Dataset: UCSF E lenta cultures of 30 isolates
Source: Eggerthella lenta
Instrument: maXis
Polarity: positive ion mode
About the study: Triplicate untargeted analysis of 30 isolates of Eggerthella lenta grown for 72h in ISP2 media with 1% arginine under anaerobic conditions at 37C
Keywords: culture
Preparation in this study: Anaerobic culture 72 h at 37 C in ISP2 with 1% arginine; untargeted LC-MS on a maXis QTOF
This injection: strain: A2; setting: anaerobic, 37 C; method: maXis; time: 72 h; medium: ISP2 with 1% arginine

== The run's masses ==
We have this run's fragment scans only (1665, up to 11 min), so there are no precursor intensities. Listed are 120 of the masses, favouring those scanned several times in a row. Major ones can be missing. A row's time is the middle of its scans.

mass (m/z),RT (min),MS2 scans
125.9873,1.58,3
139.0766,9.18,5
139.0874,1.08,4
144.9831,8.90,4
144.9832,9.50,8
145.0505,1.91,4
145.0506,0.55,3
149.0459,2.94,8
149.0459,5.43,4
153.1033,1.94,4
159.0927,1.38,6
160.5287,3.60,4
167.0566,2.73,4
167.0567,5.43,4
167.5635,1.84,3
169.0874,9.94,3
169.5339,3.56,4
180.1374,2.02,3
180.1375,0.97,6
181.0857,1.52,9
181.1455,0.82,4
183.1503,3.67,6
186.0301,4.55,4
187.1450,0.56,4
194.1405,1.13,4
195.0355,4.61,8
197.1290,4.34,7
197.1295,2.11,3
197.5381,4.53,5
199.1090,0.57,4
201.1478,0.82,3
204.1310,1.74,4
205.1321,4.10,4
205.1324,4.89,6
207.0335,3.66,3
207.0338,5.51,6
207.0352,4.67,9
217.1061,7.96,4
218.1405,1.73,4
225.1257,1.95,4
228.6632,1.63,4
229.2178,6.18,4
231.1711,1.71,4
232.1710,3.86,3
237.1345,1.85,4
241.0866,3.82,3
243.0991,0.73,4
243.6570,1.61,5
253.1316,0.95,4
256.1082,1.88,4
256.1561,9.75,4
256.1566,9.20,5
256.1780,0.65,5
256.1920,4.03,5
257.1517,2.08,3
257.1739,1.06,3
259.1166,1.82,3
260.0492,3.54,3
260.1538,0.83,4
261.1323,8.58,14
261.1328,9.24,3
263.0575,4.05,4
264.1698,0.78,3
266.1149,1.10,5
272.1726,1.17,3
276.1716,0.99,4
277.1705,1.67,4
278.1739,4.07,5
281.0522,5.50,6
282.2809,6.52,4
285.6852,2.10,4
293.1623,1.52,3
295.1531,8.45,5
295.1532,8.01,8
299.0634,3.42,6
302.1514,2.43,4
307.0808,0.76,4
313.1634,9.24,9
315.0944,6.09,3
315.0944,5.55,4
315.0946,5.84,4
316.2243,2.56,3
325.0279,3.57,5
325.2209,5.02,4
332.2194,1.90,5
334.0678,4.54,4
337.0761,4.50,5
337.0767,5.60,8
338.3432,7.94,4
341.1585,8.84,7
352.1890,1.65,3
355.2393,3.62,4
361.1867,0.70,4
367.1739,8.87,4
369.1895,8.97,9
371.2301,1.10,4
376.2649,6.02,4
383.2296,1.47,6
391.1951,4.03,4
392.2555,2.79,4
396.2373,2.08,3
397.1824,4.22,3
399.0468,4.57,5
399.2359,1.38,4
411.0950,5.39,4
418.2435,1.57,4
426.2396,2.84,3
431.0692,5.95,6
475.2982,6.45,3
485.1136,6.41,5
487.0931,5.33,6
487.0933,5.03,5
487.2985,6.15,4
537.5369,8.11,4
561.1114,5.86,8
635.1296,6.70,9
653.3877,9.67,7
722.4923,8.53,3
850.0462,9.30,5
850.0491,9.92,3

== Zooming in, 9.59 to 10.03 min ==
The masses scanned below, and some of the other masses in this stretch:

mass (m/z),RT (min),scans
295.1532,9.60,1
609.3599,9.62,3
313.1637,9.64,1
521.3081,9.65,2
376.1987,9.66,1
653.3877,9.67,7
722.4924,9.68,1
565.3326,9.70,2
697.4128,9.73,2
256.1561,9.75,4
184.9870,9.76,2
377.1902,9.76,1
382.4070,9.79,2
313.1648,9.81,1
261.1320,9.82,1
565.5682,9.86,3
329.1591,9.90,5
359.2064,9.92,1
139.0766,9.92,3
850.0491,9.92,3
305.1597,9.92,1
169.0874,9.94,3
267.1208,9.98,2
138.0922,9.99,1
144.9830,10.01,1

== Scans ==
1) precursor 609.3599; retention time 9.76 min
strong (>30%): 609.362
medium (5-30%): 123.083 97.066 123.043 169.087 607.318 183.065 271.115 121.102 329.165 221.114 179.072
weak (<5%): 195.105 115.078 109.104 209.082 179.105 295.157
Tentative composition C31H54NaO10+. This scan alone may not settle the call.

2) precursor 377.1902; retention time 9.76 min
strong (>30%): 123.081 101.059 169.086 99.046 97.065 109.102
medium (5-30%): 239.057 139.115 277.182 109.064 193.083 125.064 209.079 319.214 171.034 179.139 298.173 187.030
By mass alone: 109.102 C8H13+, 97.065 C6H9O+.

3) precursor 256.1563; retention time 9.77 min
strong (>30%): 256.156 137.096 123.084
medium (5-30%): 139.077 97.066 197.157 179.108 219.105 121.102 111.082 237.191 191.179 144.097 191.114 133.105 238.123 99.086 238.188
Tentative composition C13H22NO4+. This scan alone may not settle the call.

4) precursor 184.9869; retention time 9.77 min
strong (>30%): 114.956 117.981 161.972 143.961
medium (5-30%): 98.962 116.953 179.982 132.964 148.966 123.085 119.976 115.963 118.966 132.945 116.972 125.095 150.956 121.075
Likely inorganic or metal-containing ion. (p = 0.65)

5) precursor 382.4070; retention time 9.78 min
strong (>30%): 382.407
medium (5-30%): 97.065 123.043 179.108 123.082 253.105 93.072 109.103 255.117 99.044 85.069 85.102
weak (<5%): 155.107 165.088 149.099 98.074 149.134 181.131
By mass alone: 97.065 C6H9O+, 85.102 C6H13+.

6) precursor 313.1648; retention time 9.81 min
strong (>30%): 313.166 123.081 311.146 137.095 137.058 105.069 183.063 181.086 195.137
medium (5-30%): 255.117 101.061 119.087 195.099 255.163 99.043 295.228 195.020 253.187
Tentative composition C16H25O6+. This scan alone may not settle the call. Much of the strong signal is not assigned to this ion.

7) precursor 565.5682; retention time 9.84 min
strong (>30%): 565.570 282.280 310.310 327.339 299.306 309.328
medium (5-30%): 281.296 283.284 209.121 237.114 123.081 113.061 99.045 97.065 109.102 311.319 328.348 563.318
Tentative composition C36H73N2O2+. (p = 0.63).
Fragment ions:
  97.065 C6H9O+
  99.045 C5H7O2+
  109.102 C8H13+
  113.061 C6H9O2+
  123.081 C8H11O+
  281.296 C18H37N2+
  282.280 C18H36NO+
  299.306 C18H39N2O+
  309.328 C20H41N2+
  310.310 C20H40NO+
  327.339 C20H43N2O+
  565.570 C36H73N2O2+ precursor
Structure candidates for C36H72N2O2 [M+H]+, most likely first:
  N-[2-(hexadecanoylamino)ethyl]octadecanamide, CCCCCCCCCCCCCCCCCC(=O)NCCNC(=O)CCCCCCCCCCCCCCC, p=29%
  N-[4-(hexadecanoylamino)butyl]hexadecanamide, CCCCCCCCCCCCCCCC(=O)NCCCCNC(=O)CCCCCCCCCCCCCCC, p=9%
  N-ethyl-N'-hexadecanoyloctadecanehydrazide, CCCCCCCCCCCCCCCCCC(=O)N(CC)NC(=O)CCCCCCCCCCCCCCC, p=3%
  other, p=59%

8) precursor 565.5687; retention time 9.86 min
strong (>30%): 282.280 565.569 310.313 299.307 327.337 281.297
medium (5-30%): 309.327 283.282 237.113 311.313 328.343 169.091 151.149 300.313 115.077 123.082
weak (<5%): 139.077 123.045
Likely N-[2-(hexadecanoylamino)ethyl]octadecanamide, CCCCCCCCCCCCCCCCCC(=O)NCCNC(=O)CCCCCCCCCCCCCCC or a close isomer (C36H72N2O2, [M+H]+). (p = 0.71).
Fragment ions:
  123.045 C7H7O2+
  151.149 C11H19+
  281.297 C18H37N2+
  282.280 C18H36NO+
  299.307 C18H39N2O+
  309.327 C20H41N2+
  310.313 C20H40NO+
  327.337 C20H43N2O+
  565.569 C36H73N2O2+ precursor

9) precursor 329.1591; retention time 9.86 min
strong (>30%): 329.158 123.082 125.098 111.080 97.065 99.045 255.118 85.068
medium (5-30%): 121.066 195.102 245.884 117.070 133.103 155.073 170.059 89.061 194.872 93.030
By mass alone: 123.082 C8H11O+, 121.066 C8H9O+, 117.070 C9H9+, 97.065 C6H9O+, 89.061 C4H9O2+.

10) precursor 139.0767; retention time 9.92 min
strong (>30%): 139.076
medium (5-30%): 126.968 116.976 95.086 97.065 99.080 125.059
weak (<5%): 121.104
Tentative composition C8H11O2+. This scan alone may not settle the call. (p = 0.79).
Fragment ions:
  95.086 C7H11+ (CO2 lost)
  97.065 C6H9O+ (C2H2O lost)
  125.059 C7H9O2+ (CH2 lost)
  139.076 C8H11O2+ precursor
Structure candidates for C8H10O2 [M+H]+, most likely first:
  3-Acetyl-2,5-dimethylfuran, CC(=O)c1cc(C)oc1C, p=31%
  3,3-dimethyloxepin-2-one, CC1(C)C=CC=COC1=O, p=3%
  other, p=66%

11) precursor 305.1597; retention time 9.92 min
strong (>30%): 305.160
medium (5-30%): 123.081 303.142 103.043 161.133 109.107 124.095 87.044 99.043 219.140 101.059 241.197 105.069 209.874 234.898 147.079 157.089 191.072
Tentative composition C14H25O7+. The call may need more than this one scan.

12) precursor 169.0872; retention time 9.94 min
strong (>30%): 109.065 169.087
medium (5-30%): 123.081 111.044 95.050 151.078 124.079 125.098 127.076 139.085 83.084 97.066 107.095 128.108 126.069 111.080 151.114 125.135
C9H13O3+; most likely C9H12O3 as [M+H]+. No structure assigned. (p = 0.80).
Fragment ions:
  97.066 C6H9O+ (C3H4O2 lost)
  109.065 C7H9O+ (C2H4O2 lost)
  111.044 C6H7O2+ (C3H6O lost)
  123.081 C8H11O+ (CH2O2 lost)
  127.076 C7H11O2+ (C2H2O lost)
  169.087 C9H13O3+ precursor

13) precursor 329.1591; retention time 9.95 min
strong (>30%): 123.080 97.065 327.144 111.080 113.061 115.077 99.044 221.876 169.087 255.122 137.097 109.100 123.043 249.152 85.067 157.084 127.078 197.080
By mass alone: 137.097 C9H13O+, 113.061 C6H9O2+, 97.065 C6H9O+.

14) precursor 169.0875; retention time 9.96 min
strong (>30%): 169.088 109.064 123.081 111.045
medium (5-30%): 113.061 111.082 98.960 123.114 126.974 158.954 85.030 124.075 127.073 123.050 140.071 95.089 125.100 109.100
By mass alone: 113.061 C6H9O2+, 85.030 C4H5O2+.

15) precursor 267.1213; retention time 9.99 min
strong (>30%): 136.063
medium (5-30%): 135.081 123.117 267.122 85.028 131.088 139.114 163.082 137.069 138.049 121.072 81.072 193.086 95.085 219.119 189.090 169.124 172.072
C10H15N6O3+; most likely C10H14N6O3 as [M+H]+. No structure assigned. This scan alone may not settle the call. (p = 0.73).
Fragment ions:
  85.028 C4H5O2+
  136.063 C7H8N2O+•
  163.082 C4H11N4O3+
  172.072 C6H10N3O3+ (C4H5N3 lost)
  189.090 C8H9N6+ (C2H6O3 lost)
  193.086 C9H11N3O2+•
  267.122 C10H15N6O3+ precursor

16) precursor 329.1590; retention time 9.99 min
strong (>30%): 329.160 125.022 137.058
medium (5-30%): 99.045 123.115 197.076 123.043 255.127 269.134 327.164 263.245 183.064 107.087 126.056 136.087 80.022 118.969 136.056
By mass alone: 126.056 C6H8NO2+, 107.087 C8H11+, 99.045 C5H7O2+.

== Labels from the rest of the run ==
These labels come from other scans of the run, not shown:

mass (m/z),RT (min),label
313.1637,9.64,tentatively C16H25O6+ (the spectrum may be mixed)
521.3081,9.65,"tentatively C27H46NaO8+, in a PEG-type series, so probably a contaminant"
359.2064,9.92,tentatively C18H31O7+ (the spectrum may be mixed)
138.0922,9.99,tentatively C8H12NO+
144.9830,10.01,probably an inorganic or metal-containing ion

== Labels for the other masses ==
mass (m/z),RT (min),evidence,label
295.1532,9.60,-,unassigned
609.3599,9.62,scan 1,"tentatively C31H54NaO10+, in a PEG-type series, so probably a contaminant"
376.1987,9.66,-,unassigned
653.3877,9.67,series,"likely a PEG-type polymer or detergent, one of a series with steps of C2H4O"
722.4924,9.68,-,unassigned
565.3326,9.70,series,"likely a PEG-type polymer or detergent, one of a series with steps of C2H4O"
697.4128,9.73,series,"likely a PEG-type polymer or detergent, one of a series with steps of C2H4O"
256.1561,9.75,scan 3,tentatively C13H22NO4+
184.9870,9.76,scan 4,probably an inorganic or metal-containing ion
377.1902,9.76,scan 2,unassigned
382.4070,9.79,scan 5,unassigned
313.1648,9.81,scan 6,tentatively C16H25O6+ (the spectrum may be mixed)
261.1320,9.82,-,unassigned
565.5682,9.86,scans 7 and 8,"likely N-[2-(hexadecanoylamino)ethyl]octadecanamide or an isomer, C36H72N2O2 [M+H]+, usually a lab contaminant"
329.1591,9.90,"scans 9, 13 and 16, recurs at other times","unassigned (perhaps background, or a peak's tail)"
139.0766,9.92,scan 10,tentatively C8H11O2+
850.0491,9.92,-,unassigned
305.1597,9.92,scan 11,tentatively C14H25O7+
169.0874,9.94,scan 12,probably C9H12O3 [M+H]+
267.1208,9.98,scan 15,probably C10H14N6O3 [M+H]+